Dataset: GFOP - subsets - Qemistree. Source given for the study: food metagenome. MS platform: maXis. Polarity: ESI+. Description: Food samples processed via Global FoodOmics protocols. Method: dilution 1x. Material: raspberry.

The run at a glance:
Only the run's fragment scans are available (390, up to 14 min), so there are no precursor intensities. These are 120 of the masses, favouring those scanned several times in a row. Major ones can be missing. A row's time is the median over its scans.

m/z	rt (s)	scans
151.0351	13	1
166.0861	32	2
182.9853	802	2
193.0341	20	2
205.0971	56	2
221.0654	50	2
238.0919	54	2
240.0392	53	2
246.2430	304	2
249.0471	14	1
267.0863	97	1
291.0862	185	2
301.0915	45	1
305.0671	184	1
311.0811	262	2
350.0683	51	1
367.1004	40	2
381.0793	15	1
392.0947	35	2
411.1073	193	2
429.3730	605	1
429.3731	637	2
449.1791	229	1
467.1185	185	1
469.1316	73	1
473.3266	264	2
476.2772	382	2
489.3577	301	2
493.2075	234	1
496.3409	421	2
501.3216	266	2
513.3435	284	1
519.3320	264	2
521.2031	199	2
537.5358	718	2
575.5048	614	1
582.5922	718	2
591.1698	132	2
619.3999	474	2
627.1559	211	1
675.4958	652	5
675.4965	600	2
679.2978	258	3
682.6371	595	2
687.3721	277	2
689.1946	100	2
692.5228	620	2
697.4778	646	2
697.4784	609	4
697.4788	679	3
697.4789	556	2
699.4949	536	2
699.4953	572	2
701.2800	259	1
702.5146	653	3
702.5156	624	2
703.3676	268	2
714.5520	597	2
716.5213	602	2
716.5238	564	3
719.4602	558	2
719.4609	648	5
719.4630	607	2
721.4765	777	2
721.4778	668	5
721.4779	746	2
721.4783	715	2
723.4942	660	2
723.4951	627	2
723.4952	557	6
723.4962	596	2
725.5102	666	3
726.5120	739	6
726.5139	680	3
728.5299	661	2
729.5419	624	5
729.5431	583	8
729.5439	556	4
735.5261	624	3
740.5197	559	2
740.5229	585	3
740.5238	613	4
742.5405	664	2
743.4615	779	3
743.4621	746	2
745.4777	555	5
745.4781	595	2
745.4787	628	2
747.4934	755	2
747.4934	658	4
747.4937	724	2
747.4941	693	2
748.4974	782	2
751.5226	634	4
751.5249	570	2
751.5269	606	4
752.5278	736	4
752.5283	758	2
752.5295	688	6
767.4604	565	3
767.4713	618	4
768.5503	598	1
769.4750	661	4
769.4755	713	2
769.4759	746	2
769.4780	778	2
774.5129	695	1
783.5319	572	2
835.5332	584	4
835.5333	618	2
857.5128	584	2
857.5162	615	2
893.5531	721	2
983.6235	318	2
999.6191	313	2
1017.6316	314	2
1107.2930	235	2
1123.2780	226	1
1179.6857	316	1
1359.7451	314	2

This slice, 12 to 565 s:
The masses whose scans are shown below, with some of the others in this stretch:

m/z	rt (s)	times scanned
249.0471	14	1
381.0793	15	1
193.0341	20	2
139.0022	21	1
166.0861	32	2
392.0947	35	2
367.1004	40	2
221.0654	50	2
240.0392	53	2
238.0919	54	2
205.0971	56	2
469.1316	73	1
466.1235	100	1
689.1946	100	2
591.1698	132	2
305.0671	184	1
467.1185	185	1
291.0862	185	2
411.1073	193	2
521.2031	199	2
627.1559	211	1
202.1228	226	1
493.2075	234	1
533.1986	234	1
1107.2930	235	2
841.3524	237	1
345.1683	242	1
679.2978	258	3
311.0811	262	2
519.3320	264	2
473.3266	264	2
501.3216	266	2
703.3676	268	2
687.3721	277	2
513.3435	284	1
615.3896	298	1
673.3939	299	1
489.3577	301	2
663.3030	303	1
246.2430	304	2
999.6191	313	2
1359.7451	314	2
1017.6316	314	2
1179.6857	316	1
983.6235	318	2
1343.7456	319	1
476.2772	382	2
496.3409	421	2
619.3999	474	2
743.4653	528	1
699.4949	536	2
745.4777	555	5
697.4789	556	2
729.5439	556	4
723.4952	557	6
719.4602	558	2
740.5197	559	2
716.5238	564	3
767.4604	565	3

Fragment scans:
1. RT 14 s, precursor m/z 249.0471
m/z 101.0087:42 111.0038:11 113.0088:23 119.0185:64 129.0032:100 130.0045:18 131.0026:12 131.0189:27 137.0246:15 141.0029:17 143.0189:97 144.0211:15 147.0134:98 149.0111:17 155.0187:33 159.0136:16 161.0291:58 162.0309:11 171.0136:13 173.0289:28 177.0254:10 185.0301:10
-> Likely calcium adduct ion: CaC11H14N2Cl+.

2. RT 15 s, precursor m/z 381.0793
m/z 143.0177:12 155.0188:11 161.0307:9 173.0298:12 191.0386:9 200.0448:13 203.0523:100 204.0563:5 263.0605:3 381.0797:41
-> Ion formula C15H18NaO10+; adduct and structure open. A better scan would help confirm this.
Fragment ions:
200.0448 C10H9NaO3+•
203.0523 C6H12NaO6+ (loss of C9H6O4)
381.0797 C15H18NaO10+ (precursor)

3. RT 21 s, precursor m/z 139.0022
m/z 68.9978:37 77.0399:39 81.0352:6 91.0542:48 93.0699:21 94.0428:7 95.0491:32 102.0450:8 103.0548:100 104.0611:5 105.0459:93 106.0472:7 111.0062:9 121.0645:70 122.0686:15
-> Ion formula C6H3O4+; adduct and structure open. May be an in-source fragment. Some main peaks are unassigned, so the spectrum may be mixed.

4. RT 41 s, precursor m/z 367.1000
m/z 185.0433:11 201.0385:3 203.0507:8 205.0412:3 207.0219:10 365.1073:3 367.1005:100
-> Ion formula C15H20NaO9+; adduct and structure open. A better scan would help confirm this.

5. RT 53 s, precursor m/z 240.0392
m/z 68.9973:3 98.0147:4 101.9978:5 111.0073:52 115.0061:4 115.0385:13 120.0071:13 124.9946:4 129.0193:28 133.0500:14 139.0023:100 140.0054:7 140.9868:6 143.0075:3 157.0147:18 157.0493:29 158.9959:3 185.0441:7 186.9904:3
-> Fragments with one fitting formula: 111.0073 C5H3O3+.

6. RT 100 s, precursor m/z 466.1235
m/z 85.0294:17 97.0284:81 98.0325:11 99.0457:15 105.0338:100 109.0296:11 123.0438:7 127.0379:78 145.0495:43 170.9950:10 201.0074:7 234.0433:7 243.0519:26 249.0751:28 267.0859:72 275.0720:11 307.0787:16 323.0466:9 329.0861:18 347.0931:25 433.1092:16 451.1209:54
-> Fragments with one fitting formula: 123.0438 C7H7O2+, 97.0284 C5H5O2+.

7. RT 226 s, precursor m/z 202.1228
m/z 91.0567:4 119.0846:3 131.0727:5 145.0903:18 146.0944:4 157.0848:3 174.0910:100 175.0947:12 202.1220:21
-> Best ion formula, uncertain: C13H16NO+. The call may need more than this one scan.
Fragment ions:
174.0910 C11H12NO+ (loss of C2H4)
202.1220 C13H16NO+ (precursor)
Structure candidates for C13H15NO [M+H]+, most likely first:
47% 6-ethoxy-2,4-dimethylquinoline, CCOc1ccc2nc(C)cc(C)c2c1
53% something else

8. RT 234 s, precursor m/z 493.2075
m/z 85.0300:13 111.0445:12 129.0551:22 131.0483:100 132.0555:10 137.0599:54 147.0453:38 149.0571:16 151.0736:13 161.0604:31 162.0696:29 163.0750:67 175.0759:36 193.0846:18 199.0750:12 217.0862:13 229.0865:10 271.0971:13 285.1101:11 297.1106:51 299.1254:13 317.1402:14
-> Fragments with one fitting formula: 137.0599 C8H9O2+, 132.0555 C7H6N3+, 129.0551 C6H9O3+, 111.0445 C6H7O2+.

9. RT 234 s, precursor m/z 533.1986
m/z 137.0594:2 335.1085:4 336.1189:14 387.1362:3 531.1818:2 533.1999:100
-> Candidate ion formulas, none certain: C22H33N2O13+ 0.29.

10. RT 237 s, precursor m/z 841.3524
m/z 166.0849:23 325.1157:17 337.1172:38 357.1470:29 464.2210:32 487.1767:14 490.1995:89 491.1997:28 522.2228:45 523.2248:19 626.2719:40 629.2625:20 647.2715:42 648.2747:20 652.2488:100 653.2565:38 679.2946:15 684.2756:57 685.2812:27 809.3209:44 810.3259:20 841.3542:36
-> [M+H]+ of C41H52N4O15; a weak lead is COC(=O)C1C(=O)c2c([nH]c(Cc3[nH]c(C=O)c(C)c3CCOC3OC(CO)C(O)C(O)C3O)c2C)C1c1[nH]c(CC2NC(=O)C(C(O)CO)=C2C)c(C)c1CCC(=O)O or something close to it. Likely class: Tetrapyrroles and derivatives.
Fragment ions:
166.0849 C7H10N4O+•
325.1157 C15H19NO7+•
337.1172 C19H17N2O4+
464.2210 C31H30NO3+
522.2228 C28H32N3O7+
626.2719 C32H40N3O10+
652.2488 C33H38N3O11+ (loss of C8H15NO4)
684.2756 C34H42N3O12+ (loss of C7H11NO3)
809.3209 C40H49N4O14+ (loss of CH4O)
841.3542 C41H53N4O15+ (precursor)

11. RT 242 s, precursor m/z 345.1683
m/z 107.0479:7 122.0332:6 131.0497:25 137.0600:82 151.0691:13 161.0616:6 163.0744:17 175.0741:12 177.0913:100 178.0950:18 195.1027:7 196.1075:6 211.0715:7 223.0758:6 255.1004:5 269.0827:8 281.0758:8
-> Fragments with one fitting formula: 137.0600 C8H9O2+. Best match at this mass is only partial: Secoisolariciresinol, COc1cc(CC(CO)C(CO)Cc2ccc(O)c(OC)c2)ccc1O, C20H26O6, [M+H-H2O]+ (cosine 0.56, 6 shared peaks).

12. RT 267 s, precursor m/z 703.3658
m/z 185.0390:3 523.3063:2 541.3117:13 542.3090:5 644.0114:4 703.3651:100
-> Likely formula C36H56O12 ([M+Na]+, ion C36H56NaO12+). Likely class: Prenol lipids.
Fragment ions:
541.3117 C30H46NaO7+ (loss of C6H10O5)
542.3090 C28H46O10+•
703.3651 C36H56NaO12+ (precursor)
Structure candidates for C36H56O12 [M+Na]+, most likely first:
12% CC1(C)CCC2(C(=O)OC3OC(CO)C(O)C(O)C3O)CCC3(C)C(=CCC4C5(C)CC(O)C(O)C(C)(C(=O)O)C5CCC43C)C2C1O
10% Suavissimoside R1, CC1CCC2(C(=O)OC3OC(CO)C(O)C(O)C3O)CCC3(C)C(=CCC4C5(C)CC(O)C(O)C(C)(C(=O)O)C5CCC43C)C2C1(C)O
6% CC1(C)CCC2(C(=O)OC3OC(CO)C(O)C(O)C3O)CCC3(C)C(=CCC4C5(C)CC(O)C(O)C(C)(OC=O)C5CCC43C)C2C1O
5% CC1CCC2(C(=O)OC3OC(CO)C(O)C(O)C3O)CCC3(C)C(=CCC4C5(C)CC(O)C(O)C(C)(OC=O)C5CCC43C)C2C1(C)O
4% CC1(C)CCC2(C(=O)OC3OC(CO)C(O)C(O)C3O)CCC3(C)C(=CC(=O)C4C5(C)CC(O)C(O)C(C)(CO)C5CCC43C)C2C1O
63% something else

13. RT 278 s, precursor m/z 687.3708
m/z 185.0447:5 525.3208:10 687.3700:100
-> Ion formula C36H56NaO11+; adduct and structure open.
Fragment ions:
185.0447 C8H9O5+
687.3700 C36H56NaO11+ (precursor)

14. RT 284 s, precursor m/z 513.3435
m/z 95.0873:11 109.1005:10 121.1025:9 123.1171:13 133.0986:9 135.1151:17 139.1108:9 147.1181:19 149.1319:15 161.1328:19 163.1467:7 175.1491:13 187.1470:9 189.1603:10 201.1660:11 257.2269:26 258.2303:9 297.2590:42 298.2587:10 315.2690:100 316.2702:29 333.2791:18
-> Losses from the precursor: C6H12O6 to 333.2791. Fragments with one fitting formula: 161.1328 C12H17+, 149.1319 C11H17+, 123.1171 C9H15+, 109.1005 C8H13+.

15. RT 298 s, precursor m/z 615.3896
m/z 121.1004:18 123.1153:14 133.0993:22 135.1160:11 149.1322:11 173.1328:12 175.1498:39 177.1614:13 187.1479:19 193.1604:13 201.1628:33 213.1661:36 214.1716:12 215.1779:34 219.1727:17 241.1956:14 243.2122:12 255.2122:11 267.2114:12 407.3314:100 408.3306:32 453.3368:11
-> Losses from the precursor: C6H10O5 to 453.3368. Fragments with one fitting formula: 173.1328 C13H17+, 149.1322 C11H17+.

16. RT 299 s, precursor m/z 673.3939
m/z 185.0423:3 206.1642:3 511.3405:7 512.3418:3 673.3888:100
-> Likely formula C36H58O10 ([M+Na]+, ion C36H58NaO10+). Likely class: Prenol lipids.
Fragment ions:
185.0423 C6H10NaO5+
511.3405 C30H48NaO5+ (loss of C6H10O5)
673.3888 C36H58NaO10+ (precursor)
Structure candidates for C36H58O10 [M+Na]+, most likely first:
8% Pedunculoside, CC1CCC2(C(=O)OC3OC(CO)C(O)C(O)C3O)CCC3(C)C(=CCC4C5(C)CCC(O)C(C)(CO)C5CCC43C)C2C1(C)O
6% Rosamultin, CC1CCC2(C(=O)OC3OC(CO)C(O)C(O)C3O)CCC3(C)C(=CCC4C5(C)CC(O)C(O)C(C)(C)C5CCC43C)C2C1(C)O
4% CC1C(CO)CCC2(C(=O)OC3OC(CO)C(O)C(O)C3O)CCC3(C)C(=CCC4C5(C)CC(O)C(O)C(C)(C)C5CCC43C)C12
82% something else

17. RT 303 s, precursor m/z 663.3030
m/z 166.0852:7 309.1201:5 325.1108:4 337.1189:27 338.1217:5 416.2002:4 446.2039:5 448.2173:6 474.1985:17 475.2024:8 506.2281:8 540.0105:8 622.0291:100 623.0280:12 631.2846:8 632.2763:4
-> Ion formula C35H43N4O9+; adduct and structure open. A better scan would help confirm this. Some main peaks are unassigned, so the spectrum may be mixed.

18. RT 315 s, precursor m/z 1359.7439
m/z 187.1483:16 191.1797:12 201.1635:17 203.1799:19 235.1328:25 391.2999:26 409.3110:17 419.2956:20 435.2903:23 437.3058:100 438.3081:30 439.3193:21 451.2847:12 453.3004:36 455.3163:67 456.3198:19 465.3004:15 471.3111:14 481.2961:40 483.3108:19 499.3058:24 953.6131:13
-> Likely Coreanoside F1, CC1CCC2(C(=O)OC3OC(CO)C(O)C(O)C3O)CCC3(C)C(=CCC4C5(C)CC(O)C(O)C(C)(C(=O)OC6C(O)CC7(C)C(CCC8(C)C7CC=C7C9C(C(=O)OC%10OC(CO)C(O)C(O)C%10O)(CCC(C)C9(C)O)CCC78C)C6(CO)C(=O)O)C5CCC43C)C2C1(C)O or a close isomer (C72H110O24, [M+H]+).
Fragment ions:
187.1483 C14H19+
191.1797 C14H23+
201.1635 C15H21+
203.1799 C15H23+
235.1328 C14H19O3+
391.2999 C28H39O+
409.3110 C28H41O2+
419.2956 C29H39O2+
435.2903 C29H39O3+
437.3058 C29H41O3+
439.3193 C29H43O3+
451.2847 C29H39O4+
453.3004 C29H41O4+
455.3163 C29H43O4+
465.3004 C30H41O4+
471.3111 C29H43O5+
481.2961 C30H41O5+
483.3108 C30H43O5+
499.3058 C30H43O6+
953.6131 C59H85O10+
Structure candidates for C72H110O24 [M+H]+, most likely first:
27% Coreanoside F1, CC1CCC2(C(=O)OC3OC(CO)C(O)C(O)C3O)CCC3(C)C(=CCC4C5(C)CC(O)C(O)C(C)(C(=O)OC6C(O)CC7(C)C(CCC8(C)C7CC=C7C9C(C(=O)OC%10OC(CO)C(O)C(O)C%10O)(CCC(C)C9(C)O)CCC78C)C6(CO)C(=O)O)C5CCC43C)C2C1(C)O
7% CC1(C)CCC2(C(=O)OC3OC(CO)C(O)C(O)C3O)CCC3(C)C(=CCC4C5(C)CC(O)C(O)C(C)(C(=O)OC6C(O)CC7(C)C(CCC8(C)C7CC=C7C9C(O)C(C)(C)CCC9(C(=O)OC9OC(CO)C(O)C(O)C9O)CCC78C)C6(CO)C(=O)O)C5CCC43C)C2C1O
66% something else

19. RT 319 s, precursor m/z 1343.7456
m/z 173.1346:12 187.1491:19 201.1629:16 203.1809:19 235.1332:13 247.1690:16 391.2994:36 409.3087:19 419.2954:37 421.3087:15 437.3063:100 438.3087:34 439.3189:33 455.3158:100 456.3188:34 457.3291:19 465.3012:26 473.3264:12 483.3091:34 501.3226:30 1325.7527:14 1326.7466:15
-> Likely formula C72H110O23 ([M+H]+, ion C72H111O23+).
Fragment ions:
187.1491 C14H19+
201.1629 C15H21+
235.1332 C14H19O3+
247.1690 C16H23O2+
391.2994 C28H39O+
409.3087 C28H41O2+
419.2954 C29H39O2+
421.3087 C29H41O2+
437.3063 C29H41O3+
439.3189 C29H43O3+
455.3158 C29H43O4+
465.3012 C30H41O4+
473.3264 C29H45O5+
483.3091 C30H43O5+
501.3226 C30H45O6+
1326.7466 C72H110O22+•
Structure candidates for C72H110O23 [M+H]+, most likely first:
18% CC1CCC2(C(=O)OC3OC(CO)C(O)C(O)C3O)CCC3(C)C(=CCC4C5(C)CC(O)C(O)C(C)(C(=O)OC6C(O)CC7(C)C(CCC8(C)C7CC=C7C9C(C(=O)OC%10OC(CO)C(O)C(O)C%10O)(CCC(C)C9(C)O)CCC78C)C6(C)C(=O)O)C5CCC43C)C2C1(C)O
10% CC1CCC2(C(=O)OC3OC(CO)C(O)C(O)C3O)CCC3(C)C(=CCC4C5(C)CC(O)C(OC(=O)C6(C)C(O)C(O)CC7(C)C6CCC6(C)C7CC=C7C8C(O)C(C)(C)CCC8(C(=O)OC8OC(CO)C(O)C(O)C8O)CCC76C)C(C)(C(=O)O)C5CCC43C)C2C1(C)O
5% CC1CCC2(C(=O)OC3OC(CO)C(O)C(O)C3O)CCC3(C)C(=CCC4C5(C)CC(O)C(O)C(C)(C(=O)OC6C(O)CC7(C)C(CCC8(C)C7CC=C7C9C(O)C(C)(C)CCC9(C(=O)OC9OC(CO)C(O)C(O)C9O)CCC78C)C6(C)C(=O)O)C5CCC43C)C2C1(C)O
67% something else

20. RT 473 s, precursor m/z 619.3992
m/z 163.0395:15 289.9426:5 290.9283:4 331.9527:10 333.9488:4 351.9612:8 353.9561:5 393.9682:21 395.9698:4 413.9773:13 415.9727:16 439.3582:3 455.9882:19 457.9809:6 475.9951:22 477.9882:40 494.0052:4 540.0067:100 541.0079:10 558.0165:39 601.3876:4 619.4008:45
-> Best ion formula, uncertain: C30H60NaO11+. Some main peaks are unassigned, so the spectrum may be mixed.

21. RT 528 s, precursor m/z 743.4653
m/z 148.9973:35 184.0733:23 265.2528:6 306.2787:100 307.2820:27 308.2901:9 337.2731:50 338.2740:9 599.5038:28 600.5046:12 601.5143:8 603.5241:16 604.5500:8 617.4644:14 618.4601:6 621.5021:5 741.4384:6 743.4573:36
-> Best ion formula, uncertain: C41H69NaO8P+. A better scan would help confirm this.

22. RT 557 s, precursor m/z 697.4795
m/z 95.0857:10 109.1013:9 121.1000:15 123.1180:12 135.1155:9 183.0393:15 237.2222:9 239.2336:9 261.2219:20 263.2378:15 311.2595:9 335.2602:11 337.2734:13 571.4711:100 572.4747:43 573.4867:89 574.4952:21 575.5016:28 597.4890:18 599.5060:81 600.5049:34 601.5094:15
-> Likely formula C39H69O8P ([M+H]+, ion C39H70O8P+).
Fragment ions:
95.0857 C7H11+
109.1013 C8H13+
237.2222 C16H29O+
261.2219 C18H29O+
263.2378 C18H31O+
337.2734 C21H37O3+
571.4711 C37H63O4+ (loss of C2H7O4P)
573.4867 C37H65O4+ (loss of C2H5O4P)
574.4952 C37H66O4+•
575.5016 C37H67O4+ (loss of C2H3O4P)
597.4890 C39H65O4+

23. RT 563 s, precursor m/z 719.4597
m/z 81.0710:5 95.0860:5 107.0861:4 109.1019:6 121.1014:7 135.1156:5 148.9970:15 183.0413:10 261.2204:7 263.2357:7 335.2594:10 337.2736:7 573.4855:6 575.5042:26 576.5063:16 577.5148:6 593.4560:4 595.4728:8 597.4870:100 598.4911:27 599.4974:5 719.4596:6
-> Comes out with scan 22, and the two masses fit one molecule, C39H69O8P, as [M+H]+ there and [M+Na]+ here. The ion is then C39H69NaO8P+.
Fragment ions:
95.0860 C7H11+
107.0861 C8H11+
109.1019 C8H13+
121.1014 C9H13+
148.9970 C2H7NaO4P+
261.2204 C18H29O+
335.2594 C21H35O3+
337.2736 C21H37O3+
575.5042 C37H67O4+ (loss of C2H2NaO4P)
597.4870 C37H66NaO4+ (loss of C2H3O4P)
719.4596 C39H69NaO8P+ (precursor)

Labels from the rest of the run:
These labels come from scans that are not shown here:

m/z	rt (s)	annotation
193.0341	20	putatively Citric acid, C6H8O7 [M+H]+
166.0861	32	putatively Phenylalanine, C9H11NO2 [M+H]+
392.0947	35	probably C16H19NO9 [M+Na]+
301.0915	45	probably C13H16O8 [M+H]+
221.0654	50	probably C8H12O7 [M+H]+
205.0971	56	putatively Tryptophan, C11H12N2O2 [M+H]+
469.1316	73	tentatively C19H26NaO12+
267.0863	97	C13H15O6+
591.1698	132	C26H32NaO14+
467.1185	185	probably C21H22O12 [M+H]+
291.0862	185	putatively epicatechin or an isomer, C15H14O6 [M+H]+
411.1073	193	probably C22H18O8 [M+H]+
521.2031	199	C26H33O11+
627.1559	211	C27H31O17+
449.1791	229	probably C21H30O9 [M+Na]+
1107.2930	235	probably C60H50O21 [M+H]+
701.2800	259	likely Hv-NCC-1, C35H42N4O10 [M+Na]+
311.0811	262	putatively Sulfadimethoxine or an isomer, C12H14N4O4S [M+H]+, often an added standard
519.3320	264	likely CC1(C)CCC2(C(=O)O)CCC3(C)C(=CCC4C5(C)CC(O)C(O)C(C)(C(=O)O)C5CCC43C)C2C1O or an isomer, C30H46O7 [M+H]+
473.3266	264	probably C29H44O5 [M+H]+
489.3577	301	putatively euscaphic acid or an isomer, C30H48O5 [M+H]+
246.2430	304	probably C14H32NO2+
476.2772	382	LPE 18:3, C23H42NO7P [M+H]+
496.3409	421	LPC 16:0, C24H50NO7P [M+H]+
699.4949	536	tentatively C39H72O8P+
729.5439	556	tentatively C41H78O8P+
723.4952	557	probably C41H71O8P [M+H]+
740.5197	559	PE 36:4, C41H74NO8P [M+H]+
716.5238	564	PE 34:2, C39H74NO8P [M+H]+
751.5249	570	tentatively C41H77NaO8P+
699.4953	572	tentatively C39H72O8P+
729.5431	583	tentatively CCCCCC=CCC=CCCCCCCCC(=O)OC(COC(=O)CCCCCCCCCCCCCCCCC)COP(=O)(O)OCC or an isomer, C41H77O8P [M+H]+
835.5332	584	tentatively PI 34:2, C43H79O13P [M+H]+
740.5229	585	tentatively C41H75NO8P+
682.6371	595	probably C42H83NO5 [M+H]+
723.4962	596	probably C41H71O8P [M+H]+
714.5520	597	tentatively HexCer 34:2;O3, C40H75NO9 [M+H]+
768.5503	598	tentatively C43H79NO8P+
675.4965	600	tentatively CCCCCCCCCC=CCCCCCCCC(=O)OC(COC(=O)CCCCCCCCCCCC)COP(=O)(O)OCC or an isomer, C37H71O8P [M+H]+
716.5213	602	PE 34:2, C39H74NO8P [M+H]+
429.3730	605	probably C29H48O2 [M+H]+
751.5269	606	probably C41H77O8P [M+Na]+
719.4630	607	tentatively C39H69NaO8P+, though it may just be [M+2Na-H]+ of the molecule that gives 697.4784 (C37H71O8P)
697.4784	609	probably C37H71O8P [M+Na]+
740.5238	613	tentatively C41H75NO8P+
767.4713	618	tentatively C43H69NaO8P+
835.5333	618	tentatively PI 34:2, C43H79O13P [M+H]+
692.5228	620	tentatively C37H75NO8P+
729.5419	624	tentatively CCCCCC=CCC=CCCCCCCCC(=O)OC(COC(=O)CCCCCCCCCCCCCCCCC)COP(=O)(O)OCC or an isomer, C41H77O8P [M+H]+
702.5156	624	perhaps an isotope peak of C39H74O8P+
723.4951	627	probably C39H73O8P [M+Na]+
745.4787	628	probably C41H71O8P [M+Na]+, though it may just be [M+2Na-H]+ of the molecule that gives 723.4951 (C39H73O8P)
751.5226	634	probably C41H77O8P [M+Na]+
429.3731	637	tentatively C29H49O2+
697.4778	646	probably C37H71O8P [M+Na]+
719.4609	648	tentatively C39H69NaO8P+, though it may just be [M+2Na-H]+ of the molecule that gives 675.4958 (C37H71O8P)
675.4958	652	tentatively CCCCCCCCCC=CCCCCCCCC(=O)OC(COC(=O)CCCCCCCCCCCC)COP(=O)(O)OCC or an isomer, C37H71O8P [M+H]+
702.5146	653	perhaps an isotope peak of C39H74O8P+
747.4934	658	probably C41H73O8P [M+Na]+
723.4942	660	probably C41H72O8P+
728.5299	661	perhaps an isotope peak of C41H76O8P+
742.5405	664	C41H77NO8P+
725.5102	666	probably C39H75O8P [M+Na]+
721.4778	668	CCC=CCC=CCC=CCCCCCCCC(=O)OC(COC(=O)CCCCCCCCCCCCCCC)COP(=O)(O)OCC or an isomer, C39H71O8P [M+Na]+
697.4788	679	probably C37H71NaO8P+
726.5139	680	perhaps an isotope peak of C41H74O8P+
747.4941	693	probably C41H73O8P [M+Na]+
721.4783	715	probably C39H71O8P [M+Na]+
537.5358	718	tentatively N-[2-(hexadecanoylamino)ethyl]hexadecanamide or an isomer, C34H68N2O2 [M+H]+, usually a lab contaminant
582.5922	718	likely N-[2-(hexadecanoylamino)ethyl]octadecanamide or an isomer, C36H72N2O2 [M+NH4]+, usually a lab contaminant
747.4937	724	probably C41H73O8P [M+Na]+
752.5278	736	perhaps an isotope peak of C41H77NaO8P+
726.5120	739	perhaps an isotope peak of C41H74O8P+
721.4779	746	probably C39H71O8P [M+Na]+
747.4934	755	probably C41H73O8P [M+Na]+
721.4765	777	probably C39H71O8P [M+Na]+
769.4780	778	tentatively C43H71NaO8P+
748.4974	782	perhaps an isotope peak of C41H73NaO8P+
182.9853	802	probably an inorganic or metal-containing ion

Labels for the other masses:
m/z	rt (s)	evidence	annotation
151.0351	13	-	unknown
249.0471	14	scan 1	probably a calcium adduct ion
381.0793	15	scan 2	probably C15H18NaO10+
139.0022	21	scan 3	probably C6H3O4+ (the spectrum may be mixed)
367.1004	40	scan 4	probably C15H20NaO9+
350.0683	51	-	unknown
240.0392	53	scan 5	unknown
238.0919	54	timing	probably [M+NH4]+ of the molecule that gives 221.0654 (C8H12O7)
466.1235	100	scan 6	unknown
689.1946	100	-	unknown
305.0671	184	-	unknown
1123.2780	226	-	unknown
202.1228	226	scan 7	tentatively C13H16NO+
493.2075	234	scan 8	unknown
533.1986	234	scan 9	unknown
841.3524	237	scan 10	tentatively COC(=O)C1C(=O)c2c([nH]c(Cc3[nH]c(C=O)c(C)c3CCOC3OC(CO)C(O)C(O)C3O)c2C)C1c1[nH]c(CC2NC(=O)C(C(O)CO)=C2C)c(C)c1CCC(=O)O or an isomer, C41H52N4O15 [M+H]+
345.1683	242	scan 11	unknown
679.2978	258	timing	probably [M+H]+ of the molecule that gives 701.2800 (likely Hv-NCC-1)
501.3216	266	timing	probably [M+H-H2O]+ of the molecule that gives 519.3320 (C30H46O7)
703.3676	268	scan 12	probably C36H56O12 [M+Na]+
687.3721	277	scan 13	C36H56NaO11+
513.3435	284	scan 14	unknown
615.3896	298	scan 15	unknown
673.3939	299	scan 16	probably C36H58O10 [M+Na]+
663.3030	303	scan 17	probably C35H43N4O9+ (the spectrum may be mixed)
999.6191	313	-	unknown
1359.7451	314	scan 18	likely Coreanoside F1 or an isomer, C72H110O24 [M+H]+
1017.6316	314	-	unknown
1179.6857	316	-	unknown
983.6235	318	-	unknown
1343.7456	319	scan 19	probably C72H110O23 [M+H]+
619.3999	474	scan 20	tentatively C30H60NaO11+ (the spectrum may be mixed)
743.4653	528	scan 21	tentatively C41H69NaO8P+
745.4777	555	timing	probably [M+Na]+ of the molecule that gives 723.4952 (C41H71O8P)
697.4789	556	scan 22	probably C39H69O8P [M+H]+
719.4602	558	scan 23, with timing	probably [M+Na]+ of the molecule that gives 697.4789 (C39H69O8P)
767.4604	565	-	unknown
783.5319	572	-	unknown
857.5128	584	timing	probably [M+Na]+ of the molecule that gives 835.5332 (tentatively PI 34:2)
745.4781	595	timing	probably [M+Na]+ of the molecule that gives 723.4962 (C41H71O8P)
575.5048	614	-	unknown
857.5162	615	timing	probably [M+Na]+ of the molecule that gives 835.5333 (tentatively PI 34:2)
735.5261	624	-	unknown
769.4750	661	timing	probably [M+2Na-H]+ of the molecule that gives 747.4934 (C41H73O8P)
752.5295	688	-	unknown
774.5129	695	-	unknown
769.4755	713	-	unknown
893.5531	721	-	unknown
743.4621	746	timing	probably [M+2Na-H]+ of the molecule that gives 721.4779 (C39H71O8P)
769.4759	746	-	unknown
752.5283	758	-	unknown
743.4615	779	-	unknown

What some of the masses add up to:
- At 50 s, 2 masses probably come from one molecule, C8H12O7: 221.0654 [M+H]+ and 238.0919 [M+NH4]+.
- At 259 s, 2 masses probably come from one molecule, likely Hv-NCC-1 (C35H42N4O10): 701.2800 [M+Na]+ and 679.2978 [M+H]+.
- At 264 s, 2 masses probably come from one molecule, likely CC1(C)CCC2(C(=O)O)CCC3(C)C(=CCC4C5(C)CC(O)C(O)C(C)(C(=O)O)C5CCC43C)C2C1O or an isomer (C30H46O7): 519.3320 [M+H]+ and 501.3216 [M+H-H2O]+.
- At 556 s, 2 masses probably come from one molecule, C39H69O8P: 697.4789 [M+H]+ and 719.4602 [M+Na]+.
- At 557 s, 2 masses probably come from one molecule, C41H71O8P: 723.4952 [M+H]+ and 745.4777 [M+Na]+.
- At 584 s, 2 masses probably come from one molecule, tentatively PI 34:2 (C43H79O13P): 835.5332 [M+H]+ and 857.5128 [M+Na]+.
- At 596 s, 2 masses probably come from one molecule, C41H71O8P: 723.4962 [M+H]+ and 745.4781 [M+Na]+.
- At 618 s, 2 masses probably come from one molecule, tentatively PI 34:2 (C43H79O13P): 835.5333 [M+H]+ and 857.5162 [M+Na]+.
- At 658 s, 2 masses probably come from one molecule, C41H73O8P: 747.4934 [M+Na]+ and 769.4750 [M+2Na-H]+.
- At 746 s, 2 masses probably come from one molecule, C39H71O8P: 721.4779 [M+Na]+ and 743.4621 [M+2Na-H]+.